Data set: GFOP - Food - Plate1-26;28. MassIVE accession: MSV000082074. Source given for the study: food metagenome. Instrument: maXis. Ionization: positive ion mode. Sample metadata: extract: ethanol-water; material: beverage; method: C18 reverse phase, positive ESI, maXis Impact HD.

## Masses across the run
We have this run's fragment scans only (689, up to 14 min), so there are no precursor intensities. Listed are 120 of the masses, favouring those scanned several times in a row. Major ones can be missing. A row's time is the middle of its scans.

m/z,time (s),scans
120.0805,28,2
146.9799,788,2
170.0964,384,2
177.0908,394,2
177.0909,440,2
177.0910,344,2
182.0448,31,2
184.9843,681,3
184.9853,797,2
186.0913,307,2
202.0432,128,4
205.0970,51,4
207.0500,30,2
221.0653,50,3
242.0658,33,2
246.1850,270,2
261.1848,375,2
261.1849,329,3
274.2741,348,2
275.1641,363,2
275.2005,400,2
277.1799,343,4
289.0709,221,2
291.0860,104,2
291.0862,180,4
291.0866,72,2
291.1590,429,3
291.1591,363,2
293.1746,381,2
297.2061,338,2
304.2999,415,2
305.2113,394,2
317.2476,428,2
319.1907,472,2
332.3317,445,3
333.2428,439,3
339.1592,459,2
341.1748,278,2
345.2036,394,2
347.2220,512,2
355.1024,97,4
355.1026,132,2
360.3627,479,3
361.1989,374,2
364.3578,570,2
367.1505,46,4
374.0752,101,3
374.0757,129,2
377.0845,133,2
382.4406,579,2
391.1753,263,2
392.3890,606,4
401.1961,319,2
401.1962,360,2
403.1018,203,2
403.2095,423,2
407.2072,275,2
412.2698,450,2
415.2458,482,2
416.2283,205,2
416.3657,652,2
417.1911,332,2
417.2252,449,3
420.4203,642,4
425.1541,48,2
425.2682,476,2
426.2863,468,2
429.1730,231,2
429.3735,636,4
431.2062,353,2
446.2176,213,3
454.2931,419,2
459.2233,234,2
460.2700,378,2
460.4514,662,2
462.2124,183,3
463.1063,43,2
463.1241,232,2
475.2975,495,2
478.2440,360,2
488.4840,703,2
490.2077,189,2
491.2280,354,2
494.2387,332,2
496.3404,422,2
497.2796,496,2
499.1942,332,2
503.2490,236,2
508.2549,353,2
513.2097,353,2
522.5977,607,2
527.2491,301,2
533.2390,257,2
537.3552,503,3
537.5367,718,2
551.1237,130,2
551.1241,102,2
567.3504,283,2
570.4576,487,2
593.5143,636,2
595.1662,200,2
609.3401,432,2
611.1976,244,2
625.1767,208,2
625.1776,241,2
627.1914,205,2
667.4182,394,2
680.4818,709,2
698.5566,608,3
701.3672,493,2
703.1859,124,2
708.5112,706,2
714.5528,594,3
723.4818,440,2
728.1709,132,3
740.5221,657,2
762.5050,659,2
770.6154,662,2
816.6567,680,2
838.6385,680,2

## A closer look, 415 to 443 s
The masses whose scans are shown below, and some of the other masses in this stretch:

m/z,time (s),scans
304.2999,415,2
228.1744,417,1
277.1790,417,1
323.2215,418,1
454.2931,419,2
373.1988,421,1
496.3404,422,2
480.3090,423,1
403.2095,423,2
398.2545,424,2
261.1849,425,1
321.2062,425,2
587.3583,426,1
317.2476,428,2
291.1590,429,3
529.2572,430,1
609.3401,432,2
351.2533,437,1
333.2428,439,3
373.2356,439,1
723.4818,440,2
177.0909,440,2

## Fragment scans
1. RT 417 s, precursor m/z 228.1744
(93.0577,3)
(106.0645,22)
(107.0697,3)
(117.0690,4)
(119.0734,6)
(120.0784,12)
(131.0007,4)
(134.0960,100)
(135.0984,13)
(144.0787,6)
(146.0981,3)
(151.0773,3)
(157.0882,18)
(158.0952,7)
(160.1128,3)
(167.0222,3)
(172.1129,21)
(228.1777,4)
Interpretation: Tentative formulas, best first: C16H22N+ 0.85. The first would be C16H21N as [M+H]+. Under C16H22N+: peaks explained: 158.0952 C11H12N+, 134.0960 C9H12N+, 106.0645 C7H8N+. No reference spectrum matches.

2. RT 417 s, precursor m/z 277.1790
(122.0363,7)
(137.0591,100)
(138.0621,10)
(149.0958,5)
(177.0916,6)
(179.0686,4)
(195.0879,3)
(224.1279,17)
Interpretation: Ion formula C17H25O3+; adduct and structure open. Class: Phenols.
Peak formulas, by exact mass:
- 137.0591 = C8H9O2+
- 149.0958 = C10H13O+
- 177.0916 = C11H13O2+

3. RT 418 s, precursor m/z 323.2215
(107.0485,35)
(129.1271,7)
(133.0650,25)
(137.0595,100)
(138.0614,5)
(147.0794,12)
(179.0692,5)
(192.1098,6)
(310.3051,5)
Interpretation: Tentatively 8-Gingerol, CCCCCCCC(O)CC(=O)CCc1ccc(O)c(OC)c1 (C19H30O4, [M+H]+). Class: Phenols.
Ranked candidates for C19H30O4 [M+H]+:
- 8-Gingerol, CCCCCCCC(O)CC(=O)CCc1ccc(O)c(OC)c1 (0.62)
- 5-ethoxy-1-(4-hydroxy-3-methoxyphenyl)decan-3-one, CCCCCC(CC(=O)CCc1ccc(O)c(OC)c1)OCC (0.03)
- none of these (0.35)
Peak formulas, by exact mass:
- 107.0485 = C7H7O+
- 129.1271 = C8H17O+
- 133.0650 = C9H9O+
- 137.0595 = C8H9O2+
- 147.0794 = C10H11O+
- 179.0692 = C10H11O3+

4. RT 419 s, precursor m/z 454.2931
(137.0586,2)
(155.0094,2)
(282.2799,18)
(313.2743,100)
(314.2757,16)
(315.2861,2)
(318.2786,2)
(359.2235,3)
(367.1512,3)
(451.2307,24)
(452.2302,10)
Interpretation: [M+H]+ of LPE 16:0, C21H44NO7P (rule-based lipid annotation).
Peak formulas, by exact mass:
- 313.2743 = C19H37O3+

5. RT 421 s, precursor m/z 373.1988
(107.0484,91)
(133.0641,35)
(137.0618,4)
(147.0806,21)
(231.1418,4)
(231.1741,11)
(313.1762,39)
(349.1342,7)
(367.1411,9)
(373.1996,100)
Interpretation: Ion C20H30NaO5+, likely [M+Na]+ of C20H30O5; structure open. Class: Fatty Acyls.
Ranked candidates for C20H30O5 [M+Na]+:
- CCCCCC(CC(CCc1ccc(O)cc1)OC(C)=O)OC(C)=O (in silico) (0.19)
- none of these (0.81)
Peak formulas, by exact mass:
- 107.0484 = C7H7O+
- 133.0641 = C9H9O+
- 147.0806 = C10H11O+
- 231.1741 = C16H23O+
- 313.1762 = C18H26NaO3+ loss of C2H4O2
- 373.1996 = C20H30NaO5+ (precursor)

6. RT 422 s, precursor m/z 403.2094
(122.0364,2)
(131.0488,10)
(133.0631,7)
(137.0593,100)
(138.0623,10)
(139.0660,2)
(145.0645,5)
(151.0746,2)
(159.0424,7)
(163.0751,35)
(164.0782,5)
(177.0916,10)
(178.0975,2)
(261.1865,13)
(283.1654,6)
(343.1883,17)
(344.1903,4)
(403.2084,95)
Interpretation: [M+Na]+ of C21H32O6; probably Diacetoxy-6-gingerdiol, CCCCCC(CC(CCc1ccc(O)c(OC)c1)OC(C)=O)OC(C)=O or a near isomer. Class: Fatty Acyls.
Peak formulas, by exact mass:
- 131.0488 = C9H7O+
- 137.0593 = C8H9O2+
- 145.0645 = C10H9O+
- 163.0751 = C10H11O2+
- 177.0916 = C11H13O2+
- 283.1654 = C17H24NaO2+
- 343.1883 = C19H28NaO4+ loss of C2H4O2
- 403.2084 = C21H32NaO6+ (precursor)

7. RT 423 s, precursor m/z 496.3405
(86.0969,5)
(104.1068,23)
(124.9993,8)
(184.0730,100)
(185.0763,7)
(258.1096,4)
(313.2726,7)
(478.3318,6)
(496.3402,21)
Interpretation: Level 3: LPC 16:0 | C24H50NO7P | [M+H]+. Branching and the place of the chain on the backbone are not determined.
Peak formulas, by exact mass:
- 86.0969 = C5H12N+
- 104.1068 = C5H14NO+
- 124.9993 = C2H6O4P+
- 184.0730 = C5H15NO4P+
- 313.2726 = C19H37O3+
- 496.3402 = C24H51NO7P+ (precursor)

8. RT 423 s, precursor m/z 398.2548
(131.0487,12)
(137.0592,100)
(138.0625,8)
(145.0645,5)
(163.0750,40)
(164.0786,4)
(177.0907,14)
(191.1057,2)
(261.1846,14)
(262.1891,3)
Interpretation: Appears at about the same time as scan 6, and the two masses fit one molecule, C21H32O6, as [M+Na]+ there and [M+NH4]+ here. Tentatively Diacetoxy-6-gingerdiol, CCCCCC(CC(CCc1ccc(O)c(OC)c1)OC(C)=O)OC(C)=O or a related isomer (C21H32O6, [M+NH4]+). Class: Fatty Acyls.
Peak formulas, by exact mass:
- 131.0487 = C9H7O+
- 137.0592 = C8H9O2+
- 145.0645 = C10H9O+
- 163.0750 = C10H11O2+
- 177.0907 = C11H13O2+
- 261.1846 = C17H25O2+

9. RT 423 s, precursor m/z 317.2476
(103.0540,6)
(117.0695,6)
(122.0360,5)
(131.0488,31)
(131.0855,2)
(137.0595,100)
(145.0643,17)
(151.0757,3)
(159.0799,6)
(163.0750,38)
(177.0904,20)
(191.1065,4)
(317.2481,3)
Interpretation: Ion formula C21H33O2+; adduct and structure open.
Ranked candidates:
- CCCCCCCCCC=CC(O)CCc1ccc(O)c(OC)c1 as [M+H-H2O]+ (in silico) (0.06)
- 1-(4-hydroxy-3-methoxyphenyl)tetradecane-3,5-diol, CCCCCCCCCC(O)CC(O)CCc1ccc(O)c(OC)c1 as [M+H-2H2O]+ (0.05)
- none of these (0.89)
Peak formulas, by exact mass:
- 103.0540 = C8H7+
- 117.0695 = C9H9+
- 131.0488 = C9H7O+
- 137.0595 = C8H9O2+
- 145.0643 = C10H9O+
- 159.0799 = C11H11O+
- 163.0750 = C10H11O2+
- 177.0904 = C11H13O2+
- 191.1065 = C12H15O2+
- 317.2481 = C21H33O2+ (precursor)

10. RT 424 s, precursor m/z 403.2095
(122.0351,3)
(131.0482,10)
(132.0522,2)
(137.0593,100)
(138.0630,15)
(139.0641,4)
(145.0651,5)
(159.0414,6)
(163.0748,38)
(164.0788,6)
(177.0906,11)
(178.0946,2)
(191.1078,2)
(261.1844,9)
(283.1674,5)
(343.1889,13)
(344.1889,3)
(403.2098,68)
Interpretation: [M+Na]+ of C21H32O6; probably Diacetoxy-6-gingerdiol, CCCCCC(CC(CCc1ccc(O)c(OC)c1)OC(C)=O)OC(C)=O or a near isomer. Class: Fatty Acyls.
Peak formulas, by exact mass:
- 131.0482 = C9H7O+
- 137.0593 = C8H9O2+
- 145.0651 = C10H9O+
- 159.0414 = C8H8NaO2+
- 163.0748 = C10H11O2+
- 177.0906 = C11H13O2+
- 261.1844 = C17H25O2+
- 343.1889 = C21H27O4+
- 403.2098 = C21H32NaO6+ (precursor)

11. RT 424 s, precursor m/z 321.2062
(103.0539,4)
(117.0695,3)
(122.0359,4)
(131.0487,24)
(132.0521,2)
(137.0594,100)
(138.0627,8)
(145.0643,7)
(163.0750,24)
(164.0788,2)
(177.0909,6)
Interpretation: Ion formula C19H29O4+; adduct and structure open.
Peak formulas, by exact mass:
- 103.0539 = C8H7+
- 131.0487 = C9H7O+
- 137.0594 = C8H9O2+
- 145.0643 = C10H9O+
- 163.0750 = C10H11O2+
- 177.0909 = C11H13O2+

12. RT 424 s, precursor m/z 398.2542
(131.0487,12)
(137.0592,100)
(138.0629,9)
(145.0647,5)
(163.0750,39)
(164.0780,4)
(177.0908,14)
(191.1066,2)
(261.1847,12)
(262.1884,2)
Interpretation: Comes out with scan 6, and together they fit one molecule, C21H32O6, as [M+Na]+ there and [M+NH4]+ here. Tentatively Diacetoxy-6-gingerdiol, CCCCCC(CC(CCc1ccc(O)c(OC)c1)OC(C)=O)OC(C)=O or a related isomer (C21H32O6, [M+NH4]+). Class: Fatty Acyls.
Peak formulas, by exact mass:
- 131.0487 = C9H7O+
- 137.0592 = C8H9O2+
- 145.0647 = C10H9O+
- 163.0750 = C10H11O2+
- 177.0908 = C11H13O2+
- 261.1847 = C17H25O2+

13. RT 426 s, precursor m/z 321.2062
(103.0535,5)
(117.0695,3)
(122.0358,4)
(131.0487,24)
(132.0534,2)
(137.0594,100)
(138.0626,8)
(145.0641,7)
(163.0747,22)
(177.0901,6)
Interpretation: Ion formula C19H29O4+; adduct and structure open.
Peak formulas, by exact mass:
- 103.0535 = C8H7+
- 131.0487 = C9H7O+
- 137.0594 = C8H9O2+
- 145.0641 = C10H9O+
- 163.0747 = C10H11O2+
- 177.0901 = C11H13O2+

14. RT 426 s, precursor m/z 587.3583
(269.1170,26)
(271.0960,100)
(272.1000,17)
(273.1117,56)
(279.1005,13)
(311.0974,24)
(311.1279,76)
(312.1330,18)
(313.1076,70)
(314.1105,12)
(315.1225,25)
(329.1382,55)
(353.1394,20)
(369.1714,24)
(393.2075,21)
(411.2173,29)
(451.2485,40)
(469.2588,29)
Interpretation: Tentatively CCCCCC(O)CC(=O)CCc1cc(OC)c(O)c(-c2cc(CCC(=O)CC(O)CCCCC)cc(OC)c2O)c1 (C34H50O8, [M+H]+).
Ranked candidates for C34H50O8 [M+H]+:
- CCCCCC(O)CC(=O)CCc1cc(OC)c(O)c(-c2cc(CCC(=O)CC(O)CCCCC)cc(OC)c2O)c1 (0.56)
- CCCCCC(O)CC(=O)CCc1cc(OC)c(O)cc1-c1cc(O)c(OC)cc1CCC(=O)CC(O)CCCCC (0.10)
- none of these (0.34)
Peak formulas, by exact mass:
- 269.1170 = C17H17O3+
- 271.0960 = C16H15O4+
- 273.1117 = C16H17O4+
- 279.1005 = C18H15O3+
- 311.1279 = C19H19O4+
- 313.1076 = C18H17O5+
- 315.1225 = C18H19O5+
- 329.1382 = C19H21O5+
- 411.2173 = C25H31O5+
- 469.2588 = C28H37O6+

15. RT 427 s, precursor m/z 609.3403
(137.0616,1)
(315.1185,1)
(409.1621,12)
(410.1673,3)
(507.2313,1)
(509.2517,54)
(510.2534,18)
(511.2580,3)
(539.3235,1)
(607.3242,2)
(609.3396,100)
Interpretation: Best ion formula, uncertain: C34H50NaO8+.
Ranked candidates for C34H50O8 [M+Na]+:
- CCCCCC(O)CC(=O)CCc1cc(OC)c(O)c(-c2cc(CCC(=O)CC(O)CCCCC)cc(OC)c2O)c1 (0.10)
- CCCCCC(O)CC(=O)CCc1cc(OC)c(O)cc1-c1cc(O)c(OC)cc1CCC(=O)CC(O)CCCCC (0.03)
- none of these (0.87)
Peak formulas, by exact mass:
- 409.1621 = C22H26NaO6+
- 509.2517 = C28H38NaO7+
- 609.3396 = C34H50NaO8+ (precursor)

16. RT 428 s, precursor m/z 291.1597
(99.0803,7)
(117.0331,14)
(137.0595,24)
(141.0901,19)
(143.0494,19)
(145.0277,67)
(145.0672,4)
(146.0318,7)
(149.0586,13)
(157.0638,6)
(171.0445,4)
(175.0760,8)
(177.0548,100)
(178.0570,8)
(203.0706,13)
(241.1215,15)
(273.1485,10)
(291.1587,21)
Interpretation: Likely 1-Dehydro-[6]-gingerdione, CCCCCC(O)=CC(=O)C=Cc1ccc(O)c(OC)c1 (C17H22O4, [M+H]+).
Ranked candidates for C17H22O4 [M+H]+:
- 1-Dehydro-[6]-gingerdione, CCCCCC(O)=CC(=O)C=Cc1ccc(O)c(OC)c1 (0.74)
- none of these (0.26)
Peak formulas, by exact mass:
- 99.0803 = C6H11O+
- 117.0331 = C8H5O+
- 137.0595 = C8H9O2+
- 141.0901 = C8H13O2+
- 143.0494 = C10H7O+
- 145.0277 = C9H5O2+
- 149.0586 = C9H9O2+
- 157.0638 = C11H9O+
- 177.0548 = C10H9O3+ feruloyl acylium
- 203.0706 = C12H11O3+ loss of C5H12O
- 241.1215 = C16H17O2+
- 273.1485 = C17H21O3+ loss of H2O
- 291.1587 = C17H23O4+ (precursor)

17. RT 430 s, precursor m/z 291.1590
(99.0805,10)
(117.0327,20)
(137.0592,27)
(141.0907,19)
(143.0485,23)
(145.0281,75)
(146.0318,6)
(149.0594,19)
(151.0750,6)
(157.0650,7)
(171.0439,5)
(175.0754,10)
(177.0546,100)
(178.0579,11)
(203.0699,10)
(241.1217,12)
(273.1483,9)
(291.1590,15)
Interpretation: Likely 1-Dehydro-[6]-gingerdione, CCCCCC(O)=CC(=O)C=Cc1ccc(O)c(OC)c1 (C17H22O4, [M+H]+).
Ranked candidates for C17H22O4 [M+H]+:
- 1-Dehydro-[6]-gingerdione, CCCCCC(O)=CC(=O)C=Cc1ccc(O)c(OC)c1 (0.74)
- none of these (0.26)
Peak formulas, by exact mass:
- 99.0805 = C6H11O+
- 117.0327 = C8H5O+
- 137.0592 = C8H9O2+
- 141.0907 = C8H13O2+
- 143.0485 = C10H7O+
- 145.0281 = C9H5O2+
- 149.0594 = C9H9O2+
- 151.0750 = C9H11O2+
- 157.0650 = C11H9O+
- 175.0754 = C11H11O2+
- 177.0546 = C10H9O3+ feruloyl acylium
- 203.0699 = C12H11O3+ loss of C5H12O
- 241.1217 = C16H17O2+
- 273.1483 = C17H21O3+ loss of H2O
- 291.1590 = C17H23O4+ (precursor)

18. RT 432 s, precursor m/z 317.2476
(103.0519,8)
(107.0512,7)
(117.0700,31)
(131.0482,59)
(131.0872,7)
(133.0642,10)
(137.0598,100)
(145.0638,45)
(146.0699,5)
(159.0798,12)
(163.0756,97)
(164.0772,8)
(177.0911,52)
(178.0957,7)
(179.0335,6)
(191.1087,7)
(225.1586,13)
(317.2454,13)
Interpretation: Ion formula C21H33O2+; adduct and structure open.
Ranked candidates:
- CCCCCCCCCC=CC(O)CCc1ccc(O)c(OC)c1 as [M+H-H2O]+ (in silico) (0.06)
- 1-(4-hydroxy-3-methoxyphenyl)tetradecane-3,5-diol, CCCCCCCCCC(O)CC(O)CCc1ccc(O)c(OC)c1 as [M+H-2H2O]+ (0.05)
- none of these (0.89)
Peak formulas, by exact mass:
- 117.0700 = C9H9+
- 131.0482 = C9H7O+
- 133.0642 = C9H9O+
- 137.0598 = C8H9O2+
- 145.0638 = C10H9O+
- 159.0798 = C11H11O+
- 163.0756 = C10H11O2+
- 177.0911 = C11H13O2+
- 317.2454 = C21H33O2+ (precursor)

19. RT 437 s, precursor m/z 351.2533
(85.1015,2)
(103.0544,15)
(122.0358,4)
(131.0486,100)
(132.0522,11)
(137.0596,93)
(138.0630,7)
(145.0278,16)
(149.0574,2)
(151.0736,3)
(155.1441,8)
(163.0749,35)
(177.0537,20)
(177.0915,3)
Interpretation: Ion C21H35O4+, likely [M+H]+ of C21H34O4; structure open. Class: Phenols.
Ranked candidates for C21H34O4 [M+H]+:
- CCCCCCCCCC(=O)CC(O)CCc1ccc(O)c(OC)c1 (in silico) (0.16)
- none of these (0.84)
Peak formulas, by exact mass:
- 103.0544 = C8H7+
- 131.0486 = C9H7O+
- 137.0596 = C8H9O2+
- 145.0278 = C9H5O2+
- 163.0749 = C10H11O2+
- 177.0537 = C10H9O3+

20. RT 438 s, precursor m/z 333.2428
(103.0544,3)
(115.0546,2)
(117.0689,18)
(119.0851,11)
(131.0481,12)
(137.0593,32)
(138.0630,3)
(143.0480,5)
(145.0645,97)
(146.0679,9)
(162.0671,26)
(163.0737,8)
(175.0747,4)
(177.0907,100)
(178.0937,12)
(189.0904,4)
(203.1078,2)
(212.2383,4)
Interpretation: Ion formula C21H33O3+; adduct and structure open. Class: Phenols.
Peak formulas, by exact mass:
- 117.0689 = C9H9+
- 119.0851 = C9H11+
- 131.0481 = C9H7O+
- 137.0593 = C8H9O2+
- 143.0480 = C10H7O+
- 145.0645 = C10H9O+
- 162.0671 = C10H10O2+•
- 177.0907 = C11H13O2+
- 189.0904 = C12H13O2+

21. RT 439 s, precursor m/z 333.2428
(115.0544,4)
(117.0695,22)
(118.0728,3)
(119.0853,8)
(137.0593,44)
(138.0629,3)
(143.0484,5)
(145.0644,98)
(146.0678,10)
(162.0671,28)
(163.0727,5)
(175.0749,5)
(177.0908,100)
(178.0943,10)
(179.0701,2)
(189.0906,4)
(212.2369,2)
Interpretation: [M+H-H2O]+, C21H34O4, CCCCCCCCCC(O)CC(=O)CCc1ccc(O)c(OC)c1, 10-Gingerol [level 2] The spectrum does not place double bonds or branches. Compound class: Phenols.
Peak formulas, by exact mass:
- 117.0695 = C9H9+
- 137.0593 = C8H9O2+
- 145.0644 = C10H9O+
- 162.0671 = C10H10O2+•
- 177.0908 = C11H13O2+

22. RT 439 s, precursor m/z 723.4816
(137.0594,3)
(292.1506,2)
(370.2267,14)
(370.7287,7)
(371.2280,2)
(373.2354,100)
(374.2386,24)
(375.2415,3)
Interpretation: Elutes with scan 21, and together they fit one molecule, C21H34O4, as [M+H-H2O]+ there and [2M+Na]+ here. [2M+Na]+ of C21H34O4; probably 10-Gingerol, CCCCCCCCCC(O)CC(=O)CCc1ccc(O)c(OC)c1 or a near isomer. Class: Phenols. Another ion of the same compound would help confirm this.

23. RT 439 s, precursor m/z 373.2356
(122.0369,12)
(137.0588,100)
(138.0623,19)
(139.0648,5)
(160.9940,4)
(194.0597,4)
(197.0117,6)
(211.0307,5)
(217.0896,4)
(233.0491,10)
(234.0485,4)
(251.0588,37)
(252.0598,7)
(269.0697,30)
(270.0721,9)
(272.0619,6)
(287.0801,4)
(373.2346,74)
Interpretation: Elutes with scan 19, and the two masses fit one molecule, C21H34O4, as [M+H]+ there and [M+Na]+ here. [M+Na]+ of C21H34O4; probably 10-Gingerol, CCCCCCCCCC(O)CC(=O)CCc1ccc(O)c(OC)c1 or a near isomer. Class: Phenols.
Peak formulas, by exact mass:
- 122.0369 = C7H6O2+•
- 137.0588 = C8H9O2+
- 373.2346 = C21H34NaO4+ (precursor)

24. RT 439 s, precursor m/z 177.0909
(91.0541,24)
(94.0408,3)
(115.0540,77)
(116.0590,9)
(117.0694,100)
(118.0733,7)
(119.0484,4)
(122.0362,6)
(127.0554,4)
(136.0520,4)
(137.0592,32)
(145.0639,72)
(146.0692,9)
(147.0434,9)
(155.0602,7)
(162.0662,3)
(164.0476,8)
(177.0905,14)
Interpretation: Ion formula C11H13O2+; adduct and structure open.
Peak formulas, by exact mass:
- 91.0541 = C7H7+ loss of C4H6O2
- 115.0540 = C9H7+ loss of C2H6O2
- 117.0694 = C9H9+ loss of C2H4O2
- 119.0484 = C8H7O+ loss of C3H6O
- 137.0592 = C8H9O2+ loss of C3H4
- 145.0639 = C10H9O+ loss of CH4O
- 147.0434 = C9H7O2+ loss of C2H6
- 177.0905 = C11H13O2+ (precursor)

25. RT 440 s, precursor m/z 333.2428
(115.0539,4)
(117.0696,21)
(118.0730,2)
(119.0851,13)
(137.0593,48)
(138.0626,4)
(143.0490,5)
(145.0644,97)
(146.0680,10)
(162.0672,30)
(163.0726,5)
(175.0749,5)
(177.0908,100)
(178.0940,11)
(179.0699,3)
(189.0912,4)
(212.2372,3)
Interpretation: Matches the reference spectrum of 10-Gingerol. Formula C21H34O4, ion [M+H-H2O]+, structure CCCCCCCCCC(O)CC(=O)CCc1ccc(O)c(OC)c1. Chain isomers are possible. Belongs to Benzenoids / Phenols.
Peak formulas, by exact mass:
- 117.0696 = C9H9+
- 137.0593 = C8H9O2+
- 145.0644 = C10H9O+
- 162.0672 = C10H10O2+•
- 177.0908 = C11H13O2+

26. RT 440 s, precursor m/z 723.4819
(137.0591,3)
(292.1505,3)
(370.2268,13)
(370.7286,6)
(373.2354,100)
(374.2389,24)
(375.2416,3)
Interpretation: Comes out with scan 21, and the two masses fit one molecule, C21H34O4, as [M+H-H2O]+ there and [2M+Na]+ here. [2M+Na]+ of C21H34O4; probably 10-Gingerol, CCCCCCCCCC(O)CC(=O)CCc1ccc(O)c(OC)c1 or a near isomer. Class: Phenols. Another ion of the same compound would help confirm this.

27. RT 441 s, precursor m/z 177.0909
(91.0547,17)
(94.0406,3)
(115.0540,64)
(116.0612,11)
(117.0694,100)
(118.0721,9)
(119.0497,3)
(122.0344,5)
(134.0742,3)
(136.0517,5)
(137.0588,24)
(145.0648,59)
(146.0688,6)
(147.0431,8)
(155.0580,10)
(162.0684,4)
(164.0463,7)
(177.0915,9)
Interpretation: Ion formula C11H13O2+; adduct and structure open.
Peak formulas, by exact mass:
- 91.0547 = C7H7+ loss of C4H6O2
- 115.0540 = C9H7+ loss of C2H6O2
- 116.0612 = C9H8+•
- 117.0694 = C9H9+ loss of C2H4O2
- 137.0588 = C8H9O2+ loss of C3H4
- 145.0648 = C10H9O+ loss of CH4O
- 147.0431 = C9H7O2+ loss of C2H6
- 177.0915 = C11H13O2+ (precursor)

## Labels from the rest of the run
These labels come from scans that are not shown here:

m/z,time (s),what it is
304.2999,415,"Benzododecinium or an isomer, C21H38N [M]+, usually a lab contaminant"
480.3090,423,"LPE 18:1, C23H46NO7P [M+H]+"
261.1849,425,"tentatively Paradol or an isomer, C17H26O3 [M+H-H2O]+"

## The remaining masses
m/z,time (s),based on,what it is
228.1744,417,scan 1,unknown
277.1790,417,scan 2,C17H25O3+
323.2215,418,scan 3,"tentatively 8-Gingerol, C19H30O4 [M+H]+"
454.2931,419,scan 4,"LPE 16:0, C21H44NO7P [M+H]+"
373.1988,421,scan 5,probably C20H30O5 [M+Na]+
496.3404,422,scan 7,"LPC 16:0, C24H50NO7P [M+H]+"
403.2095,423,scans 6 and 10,"likely Diacetoxy-6-gingerdiol or an isomer, C21H32O6 [M+Na]+"
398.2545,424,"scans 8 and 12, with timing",probably [M+NH4]+ of the molecule that gives 403.2095 (likely Diacetoxy-6-gingerdiol or an isomer)
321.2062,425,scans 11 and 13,C19H29O4+
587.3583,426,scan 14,"tentatively CCCCCC(O)CC(=O)CCc1cc(OC)c(O)c(-c2cc(CCC(=O)CC(O)CCCCC)cc(OC)c2O)c1, C34H50O8 [M+H]+"
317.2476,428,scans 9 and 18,C21H33O2+
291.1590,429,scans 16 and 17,"likely 1-Dehydro-[6]-gingerdione, C17H22O4 [M+H]+"
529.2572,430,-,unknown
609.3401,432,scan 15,tentatively C34H50NaO8+
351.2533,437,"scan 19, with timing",probably [M+H]+ of the molecule that gives 373.2356 (likely 10-Gingerol or an isomer)
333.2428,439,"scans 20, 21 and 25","putatively 10-Gingerol or an isomer, C21H34O4 [M+H-H2O]+"
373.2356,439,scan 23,"likely 10-Gingerol or an isomer, C21H34O4 [M+Na]+"
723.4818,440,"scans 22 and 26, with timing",probably [2M+Na]+ of the molecule that gives 373.2356 (likely 10-Gingerol or an isomer)
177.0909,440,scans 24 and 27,C11H13O2+

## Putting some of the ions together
- At 423 s, 2 masses probably come from one molecule, likely Diacetoxy-6-gingerdiol or an isomer (C21H32O6): 403.2095 [M+Na]+ and 398.2545 [M+NH4]+.
- At 439 s, 3 masses probably come from one molecule, likely 10-Gingerol or an isomer (C21H34O4): 373.2356 [M+Na]+, 351.2533 [M+H]+ and 723.4818 [2M+Na]+.